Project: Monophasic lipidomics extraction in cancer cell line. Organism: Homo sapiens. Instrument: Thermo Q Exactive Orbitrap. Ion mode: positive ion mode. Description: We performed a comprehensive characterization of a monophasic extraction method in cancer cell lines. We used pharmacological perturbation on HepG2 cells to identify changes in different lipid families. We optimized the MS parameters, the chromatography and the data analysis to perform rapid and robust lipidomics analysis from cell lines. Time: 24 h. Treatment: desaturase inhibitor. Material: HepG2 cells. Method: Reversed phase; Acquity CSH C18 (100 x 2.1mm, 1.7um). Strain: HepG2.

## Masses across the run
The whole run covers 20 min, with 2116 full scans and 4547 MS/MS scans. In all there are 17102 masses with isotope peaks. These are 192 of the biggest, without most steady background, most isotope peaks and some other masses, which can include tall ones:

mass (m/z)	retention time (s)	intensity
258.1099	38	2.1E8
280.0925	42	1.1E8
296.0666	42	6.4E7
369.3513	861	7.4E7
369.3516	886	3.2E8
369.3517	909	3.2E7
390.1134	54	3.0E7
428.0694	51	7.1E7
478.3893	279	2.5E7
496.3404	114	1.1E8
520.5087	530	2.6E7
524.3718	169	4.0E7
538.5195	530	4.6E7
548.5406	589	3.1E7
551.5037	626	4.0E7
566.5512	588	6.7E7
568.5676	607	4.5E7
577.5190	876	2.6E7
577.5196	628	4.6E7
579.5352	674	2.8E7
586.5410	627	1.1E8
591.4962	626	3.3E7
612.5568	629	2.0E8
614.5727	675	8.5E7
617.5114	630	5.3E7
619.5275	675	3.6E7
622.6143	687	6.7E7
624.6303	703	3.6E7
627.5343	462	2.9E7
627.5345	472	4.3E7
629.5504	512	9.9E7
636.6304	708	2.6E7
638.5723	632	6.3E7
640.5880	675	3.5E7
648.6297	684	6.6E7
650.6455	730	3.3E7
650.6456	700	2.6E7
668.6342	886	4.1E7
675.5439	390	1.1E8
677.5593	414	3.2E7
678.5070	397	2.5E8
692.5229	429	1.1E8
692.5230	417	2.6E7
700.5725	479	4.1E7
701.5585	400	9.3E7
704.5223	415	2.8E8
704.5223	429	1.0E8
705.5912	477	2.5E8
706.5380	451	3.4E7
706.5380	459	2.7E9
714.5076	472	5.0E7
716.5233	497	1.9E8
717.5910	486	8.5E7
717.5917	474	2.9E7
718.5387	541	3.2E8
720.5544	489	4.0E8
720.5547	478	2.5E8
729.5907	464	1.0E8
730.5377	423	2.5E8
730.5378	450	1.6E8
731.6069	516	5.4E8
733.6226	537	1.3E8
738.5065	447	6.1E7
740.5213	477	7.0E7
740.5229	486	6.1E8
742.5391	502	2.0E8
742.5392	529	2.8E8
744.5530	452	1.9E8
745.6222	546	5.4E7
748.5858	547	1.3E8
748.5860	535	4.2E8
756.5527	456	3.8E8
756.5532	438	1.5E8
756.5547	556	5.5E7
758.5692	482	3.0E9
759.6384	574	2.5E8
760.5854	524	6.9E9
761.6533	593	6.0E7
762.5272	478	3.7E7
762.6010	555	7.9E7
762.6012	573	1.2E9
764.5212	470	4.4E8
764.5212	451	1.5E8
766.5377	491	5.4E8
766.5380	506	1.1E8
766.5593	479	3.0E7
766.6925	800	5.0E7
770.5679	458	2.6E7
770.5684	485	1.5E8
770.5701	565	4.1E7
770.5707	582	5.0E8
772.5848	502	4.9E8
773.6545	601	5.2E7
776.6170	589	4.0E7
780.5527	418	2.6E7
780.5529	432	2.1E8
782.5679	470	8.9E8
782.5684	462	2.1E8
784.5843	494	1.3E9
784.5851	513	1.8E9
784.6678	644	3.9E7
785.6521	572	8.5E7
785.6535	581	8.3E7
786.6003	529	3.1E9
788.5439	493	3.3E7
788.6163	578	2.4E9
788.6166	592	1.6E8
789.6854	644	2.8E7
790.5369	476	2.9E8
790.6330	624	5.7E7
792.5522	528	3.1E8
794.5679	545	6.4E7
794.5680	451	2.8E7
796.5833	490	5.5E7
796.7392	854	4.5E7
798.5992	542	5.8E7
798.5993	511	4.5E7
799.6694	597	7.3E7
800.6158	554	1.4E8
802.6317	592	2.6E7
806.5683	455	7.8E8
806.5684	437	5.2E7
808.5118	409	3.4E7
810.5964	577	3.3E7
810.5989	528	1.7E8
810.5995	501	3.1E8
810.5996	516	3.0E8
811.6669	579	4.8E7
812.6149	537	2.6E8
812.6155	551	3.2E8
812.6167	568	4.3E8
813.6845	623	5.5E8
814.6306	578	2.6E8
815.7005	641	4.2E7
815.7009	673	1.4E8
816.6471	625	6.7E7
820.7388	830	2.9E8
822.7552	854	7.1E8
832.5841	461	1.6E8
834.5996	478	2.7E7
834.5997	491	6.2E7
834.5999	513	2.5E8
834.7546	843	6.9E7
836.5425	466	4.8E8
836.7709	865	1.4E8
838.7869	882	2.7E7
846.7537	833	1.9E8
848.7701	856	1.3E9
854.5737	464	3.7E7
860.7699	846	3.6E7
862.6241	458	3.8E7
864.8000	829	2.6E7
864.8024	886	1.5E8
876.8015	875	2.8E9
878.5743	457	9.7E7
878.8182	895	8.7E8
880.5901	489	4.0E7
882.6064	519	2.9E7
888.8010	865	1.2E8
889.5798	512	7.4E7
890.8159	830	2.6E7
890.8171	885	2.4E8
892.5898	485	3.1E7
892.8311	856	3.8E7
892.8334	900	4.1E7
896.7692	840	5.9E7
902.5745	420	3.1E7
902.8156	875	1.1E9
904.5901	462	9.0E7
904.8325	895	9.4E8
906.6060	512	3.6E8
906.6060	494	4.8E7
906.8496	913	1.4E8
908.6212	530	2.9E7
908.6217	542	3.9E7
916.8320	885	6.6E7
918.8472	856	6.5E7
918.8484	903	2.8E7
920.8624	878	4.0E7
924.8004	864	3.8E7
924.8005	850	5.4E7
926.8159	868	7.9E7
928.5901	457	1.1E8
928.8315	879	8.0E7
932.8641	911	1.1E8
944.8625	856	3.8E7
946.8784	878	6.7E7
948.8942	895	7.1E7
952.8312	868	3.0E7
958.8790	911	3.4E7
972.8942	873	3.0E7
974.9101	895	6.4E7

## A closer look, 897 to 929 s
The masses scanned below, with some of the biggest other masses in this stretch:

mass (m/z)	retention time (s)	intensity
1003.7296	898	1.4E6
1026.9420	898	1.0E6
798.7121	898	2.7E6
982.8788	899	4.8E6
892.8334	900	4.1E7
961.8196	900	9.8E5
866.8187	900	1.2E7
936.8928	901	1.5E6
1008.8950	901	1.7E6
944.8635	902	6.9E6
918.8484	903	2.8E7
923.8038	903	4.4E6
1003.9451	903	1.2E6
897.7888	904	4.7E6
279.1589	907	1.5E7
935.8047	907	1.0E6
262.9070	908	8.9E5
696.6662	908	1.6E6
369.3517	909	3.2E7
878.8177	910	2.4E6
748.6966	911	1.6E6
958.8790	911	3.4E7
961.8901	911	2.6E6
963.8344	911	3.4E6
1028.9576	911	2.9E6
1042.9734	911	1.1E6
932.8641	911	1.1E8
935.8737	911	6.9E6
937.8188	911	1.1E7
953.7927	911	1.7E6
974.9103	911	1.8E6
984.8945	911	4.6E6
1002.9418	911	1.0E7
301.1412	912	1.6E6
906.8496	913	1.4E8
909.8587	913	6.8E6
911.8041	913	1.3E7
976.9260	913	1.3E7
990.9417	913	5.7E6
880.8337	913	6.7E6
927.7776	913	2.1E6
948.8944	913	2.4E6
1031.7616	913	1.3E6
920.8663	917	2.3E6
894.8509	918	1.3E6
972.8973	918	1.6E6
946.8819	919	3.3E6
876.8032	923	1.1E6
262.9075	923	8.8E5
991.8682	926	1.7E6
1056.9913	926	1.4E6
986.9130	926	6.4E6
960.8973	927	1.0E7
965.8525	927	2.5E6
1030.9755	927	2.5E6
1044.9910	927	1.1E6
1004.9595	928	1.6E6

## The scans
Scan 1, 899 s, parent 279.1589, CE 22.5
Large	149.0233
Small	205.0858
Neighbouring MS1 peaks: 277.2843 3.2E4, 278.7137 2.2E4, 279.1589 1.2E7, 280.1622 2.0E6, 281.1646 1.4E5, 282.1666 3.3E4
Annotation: Ion C16H23O4+, likely [M+H]+ of C16H22O4; structure open. Confidence 0.77.
Ranked candidates for C16H22O4 [M+H]+: Dibutyl phthalate, CCCCOC(=O)c1ccccc1C(=O)OCCCC (44%); Diisobutyl phthalate, CC(C)COC(=O)c1ccccc1C(=O)OCC(C)C (10%); Butyl isobutyl phthalate, CCCCOC(=O)c1ccccc1C(=O)OCC(C)C (6%); Octyl hydrogen phthalate, CCCCCCCCOC(=O)c1ccccc1C(=O)O (6%); none of these (34%)
Peak assignments: m/z 149.0233 C8H5O3+

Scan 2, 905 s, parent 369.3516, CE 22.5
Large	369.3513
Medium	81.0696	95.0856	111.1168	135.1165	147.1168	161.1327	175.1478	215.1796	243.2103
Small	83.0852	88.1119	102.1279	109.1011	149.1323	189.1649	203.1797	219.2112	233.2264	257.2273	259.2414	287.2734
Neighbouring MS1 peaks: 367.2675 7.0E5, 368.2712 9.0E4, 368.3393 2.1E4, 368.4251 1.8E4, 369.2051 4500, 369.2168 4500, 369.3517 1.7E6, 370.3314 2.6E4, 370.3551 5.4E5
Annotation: The ion is C27H45+. Confidence 1.00. Likely class: Steroids and steroid derivatives.
Peak assignments: m/z 369.3513 C27H45+ (precursor); m/z 287.2734 C21H35+ (C6H10 lost); m/z 259.2414 C19H31+; m/z 257.2273 C19H29+; m/z 243.2103 C18H27+; m/z 233.2264 C17H29+; m/z 219.2112 C16H27+; m/z 215.1796 C16H23+; m/z 203.1797 C15H23+; m/z 175.1478 C13H19+; m/z 161.1327 C12H17+; m/z 149.1323 C11H17+; m/z 147.1168 C11H15+; m/z 135.1165 C10H15+; m/z 111.1168 C8H15+; m/z 109.1011 C8H13+; m/z 95.0856 C7H11+; m/z 83.0852 C6H11+; m/z 81.0696 C6H9+

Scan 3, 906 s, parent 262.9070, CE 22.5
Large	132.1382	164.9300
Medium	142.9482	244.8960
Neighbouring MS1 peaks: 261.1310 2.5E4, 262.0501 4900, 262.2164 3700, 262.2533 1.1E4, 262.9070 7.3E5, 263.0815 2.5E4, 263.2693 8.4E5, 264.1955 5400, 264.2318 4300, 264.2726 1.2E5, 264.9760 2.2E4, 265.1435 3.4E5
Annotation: Reads as inorganic or metal-containing ion. Confidence 0.80. The spectrum may be mixed.

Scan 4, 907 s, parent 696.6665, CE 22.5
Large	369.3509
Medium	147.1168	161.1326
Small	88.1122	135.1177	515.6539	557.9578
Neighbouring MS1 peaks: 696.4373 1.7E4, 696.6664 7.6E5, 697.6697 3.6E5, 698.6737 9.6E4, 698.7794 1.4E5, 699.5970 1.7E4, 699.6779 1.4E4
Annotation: [M+NH4]+ of CE 20:1, C47H82O2 (rule-based lipid annotation). Double-bond position and branching are not determined.
Peak assignments: m/z 369.3509 C27H45+; m/z 161.1326 C12H17+; m/z 147.1168 C11H15+; m/z 135.1177 C10H15+

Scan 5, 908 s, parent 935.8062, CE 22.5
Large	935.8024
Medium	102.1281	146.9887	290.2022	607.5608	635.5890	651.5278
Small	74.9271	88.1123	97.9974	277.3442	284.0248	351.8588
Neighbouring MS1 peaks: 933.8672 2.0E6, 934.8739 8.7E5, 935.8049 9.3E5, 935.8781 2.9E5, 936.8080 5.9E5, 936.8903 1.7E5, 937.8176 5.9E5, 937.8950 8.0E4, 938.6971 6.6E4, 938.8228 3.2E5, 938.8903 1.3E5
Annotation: The ion is C59H108NaO6+. Another ion of the same compound would help confirm this.

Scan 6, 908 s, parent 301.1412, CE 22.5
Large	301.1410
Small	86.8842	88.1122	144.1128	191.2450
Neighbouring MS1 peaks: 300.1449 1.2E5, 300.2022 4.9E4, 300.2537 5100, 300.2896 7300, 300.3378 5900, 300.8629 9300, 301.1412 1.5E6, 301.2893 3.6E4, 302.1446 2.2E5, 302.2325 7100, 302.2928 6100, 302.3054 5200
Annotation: The ion is C16H22NaO4+. Another ion of the same compound would help confirm this.

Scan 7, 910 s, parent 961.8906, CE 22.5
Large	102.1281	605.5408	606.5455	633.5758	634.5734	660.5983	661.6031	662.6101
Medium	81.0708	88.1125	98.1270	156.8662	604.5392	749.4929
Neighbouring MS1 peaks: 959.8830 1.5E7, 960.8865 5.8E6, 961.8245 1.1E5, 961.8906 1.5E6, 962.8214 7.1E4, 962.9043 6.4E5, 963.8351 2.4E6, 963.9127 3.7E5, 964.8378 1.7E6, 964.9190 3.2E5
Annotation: The ion is C60H117N2O6+. Another ion of the same compound would help confirm this. Confidence 0.91.
Peak assignments: m/z 662.6101 C42H80NO4+; m/z 661.6031 C42H79NO4+•; m/z 634.5734 C40H76NO4+; m/z 633.5758 C36H77N2O6+; m/z 606.5455 C38H72NO4+; m/z 605.5408 C38H71NO4+•; m/z 102.1281 C6H16N+; m/z 88.1125 C5H14N+; m/z 81.0708 C6H9+

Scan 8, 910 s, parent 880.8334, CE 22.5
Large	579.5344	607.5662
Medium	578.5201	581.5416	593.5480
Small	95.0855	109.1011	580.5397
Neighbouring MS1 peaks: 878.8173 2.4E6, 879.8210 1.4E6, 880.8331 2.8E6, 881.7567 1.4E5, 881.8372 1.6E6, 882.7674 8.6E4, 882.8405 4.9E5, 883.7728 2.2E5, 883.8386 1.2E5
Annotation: Lipid: TG 52:0 (C55H106O6, [M+NH4]+). Sum composition; the individual chains are not resolved.
Peak assignments: m/z 607.5662 C39H75O4+; m/z 593.5480 C38H73O4+; m/z 579.5344 C37H71O4+; m/z 95.0855 C7H11+

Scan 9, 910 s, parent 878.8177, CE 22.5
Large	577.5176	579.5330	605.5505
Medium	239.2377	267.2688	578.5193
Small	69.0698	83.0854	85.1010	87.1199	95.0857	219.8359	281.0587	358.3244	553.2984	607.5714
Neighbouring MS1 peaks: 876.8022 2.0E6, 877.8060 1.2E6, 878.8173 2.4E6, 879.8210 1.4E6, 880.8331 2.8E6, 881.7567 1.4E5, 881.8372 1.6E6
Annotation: [M+NH4]+ of TG 52:1, C55H104O6 (rule-based lipid annotation). Sum composition; the individual chains are not resolved.
Peak assignments: m/z 605.5505 C39H73O4+; m/z 579.5330 C37H71O4+; m/z 577.5176 C37H69O4+; m/z 267.2688 C18H35O+; m/z 239.2377 C16H31O+; m/z 85.1010 C6H13+

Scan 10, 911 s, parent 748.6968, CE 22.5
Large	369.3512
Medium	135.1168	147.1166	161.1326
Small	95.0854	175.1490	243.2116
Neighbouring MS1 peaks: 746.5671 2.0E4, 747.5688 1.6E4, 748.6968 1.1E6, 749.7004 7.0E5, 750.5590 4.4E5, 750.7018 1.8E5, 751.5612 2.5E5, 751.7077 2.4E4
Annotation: cholesteryl ester; CE 24:3; C51H86O2; [M+NH4]+. The chain is known only by its carbons and double bonds.
Peak assignments: m/z 369.3512 C27H45+; m/z 161.1326 C12H17+; m/z 147.1166 C11H15+; m/z 135.1168 C10H15+

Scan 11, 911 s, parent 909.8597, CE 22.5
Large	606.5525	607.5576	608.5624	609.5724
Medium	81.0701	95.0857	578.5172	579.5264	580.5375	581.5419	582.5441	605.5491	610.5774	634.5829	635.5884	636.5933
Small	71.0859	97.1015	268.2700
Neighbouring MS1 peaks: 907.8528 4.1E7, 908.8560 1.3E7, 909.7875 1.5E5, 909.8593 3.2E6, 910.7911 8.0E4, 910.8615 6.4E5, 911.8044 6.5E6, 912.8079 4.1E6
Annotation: The ion is C56H113N2O6+. Another ion of the same compound would help confirm this.

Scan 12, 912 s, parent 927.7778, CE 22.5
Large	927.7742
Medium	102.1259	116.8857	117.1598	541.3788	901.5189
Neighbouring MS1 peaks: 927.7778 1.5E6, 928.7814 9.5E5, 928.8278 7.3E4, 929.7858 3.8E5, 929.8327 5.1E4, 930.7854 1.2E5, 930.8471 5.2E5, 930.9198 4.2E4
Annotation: The ion is C57H108KO6+. Another ion of the same compound would help confirm this. Much of the strong signal is not assigned to this ion.

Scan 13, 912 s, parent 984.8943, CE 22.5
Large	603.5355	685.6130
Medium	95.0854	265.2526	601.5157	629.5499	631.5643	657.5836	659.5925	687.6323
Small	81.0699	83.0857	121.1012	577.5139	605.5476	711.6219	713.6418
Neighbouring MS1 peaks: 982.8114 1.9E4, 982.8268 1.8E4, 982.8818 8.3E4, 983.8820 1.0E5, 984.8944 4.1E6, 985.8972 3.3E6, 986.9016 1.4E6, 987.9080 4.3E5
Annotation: [M+NH4]+ of TG 60:4, C63H114O6 (rule-based lipid annotation).
Peak assignments: m/z 687.6323 C45H83O4+; m/z 685.6130 C45H81O4+; m/z 657.5836 C43H77O4+; m/z 631.5643 C41H75O4+; m/z 629.5499 C41H73O4+; m/z 603.5355 C39H71O4+; m/z 601.5157 C39H69O4+; m/z 265.2526 C18H33O+; m/z 95.0854 C7H11+; m/z 81.0699 C6H9+

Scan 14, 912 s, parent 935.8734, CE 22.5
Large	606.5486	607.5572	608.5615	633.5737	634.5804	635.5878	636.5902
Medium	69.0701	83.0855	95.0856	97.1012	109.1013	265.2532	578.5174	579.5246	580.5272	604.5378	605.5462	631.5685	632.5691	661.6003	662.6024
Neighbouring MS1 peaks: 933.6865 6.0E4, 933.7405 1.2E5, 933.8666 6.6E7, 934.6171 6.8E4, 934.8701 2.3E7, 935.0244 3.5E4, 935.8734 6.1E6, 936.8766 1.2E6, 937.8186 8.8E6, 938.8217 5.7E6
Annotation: The ion is C58H115N2O6+. Another ion of the same compound would help confirm this. Confidence 0.91.
Peak assignments: m/z 661.6003 C42H79NO4+•; m/z 636.5902 C40H78NO4+; m/z 634.5804 C40H76NO4+; m/z 633.5737 C36H77N2O6+; m/z 608.5615 C38H74NO4+; m/z 606.5486 C38H72NO4+; m/z 605.5462 C34H73N2O6+; m/z 580.5272 C36H70NO4+; m/z 578.5174 C36H68NO4+; m/z 265.2532 C18H33O+; m/z 109.1013 C8H13+; m/z 97.1012 C7H13+; m/z 95.0856 C7H11+; m/z 83.0855 C6H11+; m/z 69.0701 C5H9+

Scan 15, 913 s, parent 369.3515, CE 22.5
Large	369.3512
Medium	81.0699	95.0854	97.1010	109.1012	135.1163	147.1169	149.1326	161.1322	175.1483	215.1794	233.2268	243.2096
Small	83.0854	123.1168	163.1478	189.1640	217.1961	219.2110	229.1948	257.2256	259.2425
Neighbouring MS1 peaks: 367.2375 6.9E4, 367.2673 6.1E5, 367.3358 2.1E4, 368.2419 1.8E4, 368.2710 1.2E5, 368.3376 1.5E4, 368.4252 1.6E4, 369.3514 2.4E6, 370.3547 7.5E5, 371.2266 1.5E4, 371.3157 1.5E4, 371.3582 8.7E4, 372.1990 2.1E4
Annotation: The ion is C27H45+. Confidence 1.00. Likely class: Steroids and steroid derivatives. May be an in-source fragment.
Peak assignments: m/z 369.3512 C27H45+ (precursor); m/z 259.2425 C19H31+; m/z 257.2256 C19H29+; m/z 243.2096 C18H27+; m/z 233.2268 C17H29+; m/z 229.1948 C17H25+; m/z 219.2110 C16H27+; m/z 217.1961 C16H25+; m/z 215.1794 C16H23+; m/z 189.1640 C14H21+; m/z 175.1483 C13H19+; m/z 163.1478 C12H19+; m/z 161.1322 C12H17+; m/z 149.1326 C11H17+; m/z 147.1169 C11H15+; m/z 135.1163 C10H15+; m/z 123.1168 C9H15+; m/z 109.1012 C8H13+; m/z 97.1010 C7H13+; m/z 95.0854 C7H11+; m/z 83.0854 C6H11+; m/z 81.0699 C6H9+

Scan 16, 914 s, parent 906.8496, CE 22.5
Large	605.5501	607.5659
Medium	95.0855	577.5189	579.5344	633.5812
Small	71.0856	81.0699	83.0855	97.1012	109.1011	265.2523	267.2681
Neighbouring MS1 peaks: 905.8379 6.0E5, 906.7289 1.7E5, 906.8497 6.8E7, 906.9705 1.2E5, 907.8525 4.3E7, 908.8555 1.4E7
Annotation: Appears at about the same time as scan 12, and the two masses fit one molecule, C57H108O6, as [M+K]+ there and [M+NH4]+ here. Level 3: TG 54:1 | C57H108O6 | [M+NH4]+. Sum composition; the individual chains are not resolved.
Peak assignments: m/z 633.5812 C41H77O4+; m/z 607.5659 C39H75O4+; m/z 605.5501 C39H73O4+; m/z 579.5344 C37H71O4+; m/z 577.5189 C37H69O4+; m/z 267.2681 C18H35O+; m/z 265.2523 C18H33O+; m/z 109.1011 C8H13+; m/z 97.1012 C7H13+; m/z 95.0855 C7H11+

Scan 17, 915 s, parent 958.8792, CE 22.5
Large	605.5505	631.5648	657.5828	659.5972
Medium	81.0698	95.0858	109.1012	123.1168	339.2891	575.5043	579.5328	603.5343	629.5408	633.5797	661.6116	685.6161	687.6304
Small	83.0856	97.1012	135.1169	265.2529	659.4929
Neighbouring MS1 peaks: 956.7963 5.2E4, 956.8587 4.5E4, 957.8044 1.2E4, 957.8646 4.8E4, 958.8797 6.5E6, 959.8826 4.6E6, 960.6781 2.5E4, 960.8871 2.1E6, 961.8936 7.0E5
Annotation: Level 3: TG 58:3 | C61H112O6 | [M+NH4]+. Sum composition; the individual chains are not resolved.
Peak assignments: m/z 687.6304 C45H83O4+; m/z 685.6161 C45H81O4+; m/z 661.6116 C43H81O4+; m/z 659.5972 C43H79O4+; m/z 657.5828 C43H77O4+; m/z 633.5797 C41H77O4+; m/z 631.5648 C41H75O4+; m/z 605.5505 C39H73O4+; m/z 603.5343 C39H71O4+; m/z 579.5328 C37H71O4+; m/z 575.5043 C37H67O4+; m/z 339.2891 C21H39O3+; m/z 265.2529 C18H33O+; m/z 123.1168 C9H15+; m/z 109.1012 C8H13+; m/z 95.0858 C7H11+; m/z 83.0856 C6H11+; m/z 81.0698 C6H9+

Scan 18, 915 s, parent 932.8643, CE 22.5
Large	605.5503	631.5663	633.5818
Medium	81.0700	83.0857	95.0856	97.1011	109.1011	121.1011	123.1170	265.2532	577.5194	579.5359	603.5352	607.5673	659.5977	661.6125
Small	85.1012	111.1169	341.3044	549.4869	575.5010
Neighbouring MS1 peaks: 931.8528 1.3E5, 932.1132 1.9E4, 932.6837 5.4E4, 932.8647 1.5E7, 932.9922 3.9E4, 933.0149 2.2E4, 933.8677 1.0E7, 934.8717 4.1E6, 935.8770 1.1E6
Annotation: triacylglycerol; TG 56:2; C59H110O6; [M+NH4]+. Only the total of carbons and double bonds is known.
Peak assignments: m/z 661.6125 C43H81O4+; m/z 659.5977 C43H79O4+; m/z 633.5818 C41H77O4+; m/z 631.5663 C41H75O4+; m/z 607.5673 C39H75O4+; m/z 605.5503 C39H73O4+; m/z 603.5352 C39H71O4+; m/z 579.5359 C37H71O4+; m/z 577.5194 C37H69O4+; m/z 575.5010 C37H67O4+; m/z 265.2532 C18H33O+; m/z 123.1170 C9H15+; m/z 121.1011 C9H13+; m/z 111.1169 C8H15+; m/z 109.1011 C8H13+; m/z 97.1011 C7H13+; m/z 95.0856 C7H11+; m/z 85.1012 C6H13+; m/z 83.0857 C6H11+; m/z 81.0700 C6H9+

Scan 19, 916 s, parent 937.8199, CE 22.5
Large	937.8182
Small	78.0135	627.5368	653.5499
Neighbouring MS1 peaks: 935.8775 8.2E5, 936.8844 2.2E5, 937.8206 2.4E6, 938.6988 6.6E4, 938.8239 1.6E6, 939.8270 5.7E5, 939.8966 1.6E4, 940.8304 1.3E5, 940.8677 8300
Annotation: Appears at about the same time as scan 18, and together they fit one molecule, C59H110O6, as [M+NH4]+ there and [M+Na]+ here. The ion is then C59H110NaO6+.
Peak assignments: m/z 937.8182 C59H110NaO6+ (precursor); m/z 653.5499 C41H74NaO4+; m/z 627.5368 C41H71O4+

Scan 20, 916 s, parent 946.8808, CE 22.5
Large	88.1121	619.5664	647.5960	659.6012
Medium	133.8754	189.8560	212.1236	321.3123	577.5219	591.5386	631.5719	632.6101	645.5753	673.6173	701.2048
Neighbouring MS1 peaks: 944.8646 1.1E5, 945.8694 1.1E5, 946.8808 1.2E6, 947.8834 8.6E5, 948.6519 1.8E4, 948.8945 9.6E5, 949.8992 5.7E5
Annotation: The ion is C60H116NO6+. Confidence 1.00. Likely class: Glycerolipids.
Peak assignments: m/z 647.5960 C42H79O4+; m/z 619.5664 C40H75O4+; m/z 577.5219 C37H69O4+

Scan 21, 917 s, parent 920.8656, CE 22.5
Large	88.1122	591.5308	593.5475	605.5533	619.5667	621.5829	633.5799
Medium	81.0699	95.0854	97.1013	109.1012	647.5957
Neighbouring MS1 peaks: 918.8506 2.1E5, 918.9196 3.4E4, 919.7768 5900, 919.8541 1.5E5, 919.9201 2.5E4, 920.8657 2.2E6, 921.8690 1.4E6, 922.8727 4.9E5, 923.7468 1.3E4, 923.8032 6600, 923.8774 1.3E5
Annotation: The ion is C58H114NO6+. Confidence 0.99. Likely class: Glycerolipids.
Peak assignments: m/z 647.5957 C42H79O4+; m/z 633.5799 C41H77O4+; m/z 621.5829 C40H77O4+; m/z 619.5667 C40H75O4+; m/z 605.5533 C39H73O4+; m/z 593.5475 C38H73O4+; m/z 109.1012 C8H13+; m/z 97.1013 C7H13+; m/z 95.0854 C7H11+; m/z 81.0699 C6H9+

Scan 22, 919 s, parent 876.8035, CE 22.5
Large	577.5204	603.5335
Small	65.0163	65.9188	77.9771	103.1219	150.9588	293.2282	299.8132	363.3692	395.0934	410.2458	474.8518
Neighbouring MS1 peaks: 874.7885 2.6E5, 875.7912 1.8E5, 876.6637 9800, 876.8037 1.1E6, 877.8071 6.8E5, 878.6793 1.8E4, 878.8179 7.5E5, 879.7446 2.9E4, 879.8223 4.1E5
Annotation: triacylglycerol; TG 52:2; C55H102O6; [M+NH4]+.
Peak assignments: m/z 603.5335 C39H71O4+; m/z 577.5204 C37H69O4+

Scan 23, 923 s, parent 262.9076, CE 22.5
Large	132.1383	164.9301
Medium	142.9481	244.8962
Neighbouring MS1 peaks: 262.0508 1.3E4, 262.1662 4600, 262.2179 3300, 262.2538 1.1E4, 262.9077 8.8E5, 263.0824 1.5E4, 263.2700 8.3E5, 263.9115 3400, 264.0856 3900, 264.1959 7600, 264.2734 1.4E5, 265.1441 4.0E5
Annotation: Reads as inorganic or metal-containing ion. Confidence 0.80.

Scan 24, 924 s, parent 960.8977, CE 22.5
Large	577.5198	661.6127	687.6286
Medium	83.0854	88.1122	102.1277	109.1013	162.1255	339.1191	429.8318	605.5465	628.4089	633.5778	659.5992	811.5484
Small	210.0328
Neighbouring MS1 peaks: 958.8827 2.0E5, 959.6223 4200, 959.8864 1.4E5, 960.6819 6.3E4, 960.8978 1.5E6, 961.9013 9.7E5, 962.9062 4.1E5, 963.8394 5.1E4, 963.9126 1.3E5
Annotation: The ion is C61H118NO6+. Confidence 1.00. Likely class: Glycerolipids.
Peak assignments: m/z 687.6286 C45H83O4+; m/z 661.6127 C43H81O4+; m/z 659.5992 C43H79O4+; m/z 633.5778 C41H77O4+; m/z 605.5465 C39H73O4+; m/z 577.5198 C37H69O4+; m/z 109.1013 C8H13+; m/z 83.0854 C6H11+

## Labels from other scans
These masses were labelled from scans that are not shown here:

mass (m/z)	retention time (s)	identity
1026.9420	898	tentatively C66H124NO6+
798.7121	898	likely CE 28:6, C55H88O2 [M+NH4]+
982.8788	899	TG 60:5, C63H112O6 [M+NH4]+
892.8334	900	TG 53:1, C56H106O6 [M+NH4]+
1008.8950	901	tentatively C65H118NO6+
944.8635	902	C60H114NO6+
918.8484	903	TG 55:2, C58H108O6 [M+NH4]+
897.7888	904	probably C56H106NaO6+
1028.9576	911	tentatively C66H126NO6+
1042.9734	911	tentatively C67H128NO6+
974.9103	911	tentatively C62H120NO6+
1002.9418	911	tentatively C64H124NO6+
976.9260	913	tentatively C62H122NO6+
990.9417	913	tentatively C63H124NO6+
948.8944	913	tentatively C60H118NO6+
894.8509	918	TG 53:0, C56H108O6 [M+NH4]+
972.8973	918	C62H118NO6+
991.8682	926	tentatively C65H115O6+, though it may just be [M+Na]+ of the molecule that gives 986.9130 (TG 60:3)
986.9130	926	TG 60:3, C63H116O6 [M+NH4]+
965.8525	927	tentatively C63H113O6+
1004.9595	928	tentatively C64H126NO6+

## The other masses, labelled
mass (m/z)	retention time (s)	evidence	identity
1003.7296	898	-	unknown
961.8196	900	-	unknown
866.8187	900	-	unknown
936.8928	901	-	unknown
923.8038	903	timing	probably [M+Na]+ of the molecule that gives 918.8484 (TG 55:2)
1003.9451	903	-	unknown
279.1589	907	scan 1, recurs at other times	probably C16H22O4 [M+H]+ (perhaps background, or a peak's tail)
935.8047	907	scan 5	probably C59H108NaO6+
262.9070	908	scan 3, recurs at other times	probably an inorganic or metal-containing ion (perhaps background, or a peak's tail)
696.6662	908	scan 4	CE 20:1, C47H82O2 [M+NH4]+
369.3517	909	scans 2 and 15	C27H45+
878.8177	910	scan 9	TG 52:1, C55H104O6 [M+NH4]+
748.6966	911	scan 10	CE 24:3, C51H86O2 [M+NH4]+
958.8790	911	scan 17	TG 58:3, C61H112O6 [M+NH4]+
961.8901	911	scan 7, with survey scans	probably an isotope peak of 958.8790, and not the ion that its scan alone suggests
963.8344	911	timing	probably [M+Na]+ of the molecule that gives 958.8790 (TG 58:3)
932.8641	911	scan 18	TG 56:2, C59H110O6 [M+NH4]+
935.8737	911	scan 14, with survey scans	probably an isotope peak of 932.8641, and not the ion that its scan alone suggests
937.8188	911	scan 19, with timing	probably [M+Na]+ of the molecule that gives 932.8641 (TG 56:2)
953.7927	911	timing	probably [M+K]+ of the molecule that gives 932.8641 (TG 56:2)
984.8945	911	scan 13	TG 60:4, C63H114O6 [M+NH4]+
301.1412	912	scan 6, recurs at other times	probably C16H22NaO4+ (perhaps background, or a peak's tail)
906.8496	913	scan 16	TG 54:1, C57H108O6 [M+NH4]+
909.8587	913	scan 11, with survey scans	probably an isotope peak of 906.8496, and not the ion that its scan alone suggests
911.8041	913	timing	probably [M+Na]+ of the molecule that gives 906.8496 (TG 54:1)
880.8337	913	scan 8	TG 52:0, C55H106O6 [M+NH4]+
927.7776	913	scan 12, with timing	probably [M+K]+ of the molecule that gives 906.8496 (TG 54:1)
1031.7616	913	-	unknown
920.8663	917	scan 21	C58H114NO6+
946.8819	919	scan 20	C60H116NO6+
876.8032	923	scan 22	TG 52:2, C55H102O6 [M+NH4]+
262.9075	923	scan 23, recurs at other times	probably an inorganic or metal-containing ion (perhaps background, or a peak's tail)
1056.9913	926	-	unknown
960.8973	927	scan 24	C61H118NO6+
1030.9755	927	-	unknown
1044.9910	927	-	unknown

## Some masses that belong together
- At 903 s, 2 masses probably come from one molecule, TG 55:2 (C58H108O6): 918.8484 [M+NH4]+ and 923.8038 [M+Na]+.
- At 911 s, 2 masses probably come from one molecule, TG 58:3 (C61H112O6): 958.8790 [M+NH4]+ and 963.8344 [M+Na]+.
- At 911 s, 3 masses probably come from one molecule, TG 56:2 (C59H110O6): 932.8641 [M+NH4]+, 937.8188 [M+Na]+ and 953.7927 [M+K]+.
- At 913 s, 3 masses probably come from one molecule, TG 54:1 (C57H108O6): 906.8496 [M+NH4]+, 911.8041 [M+Na]+ and 927.7776 [M+K]+.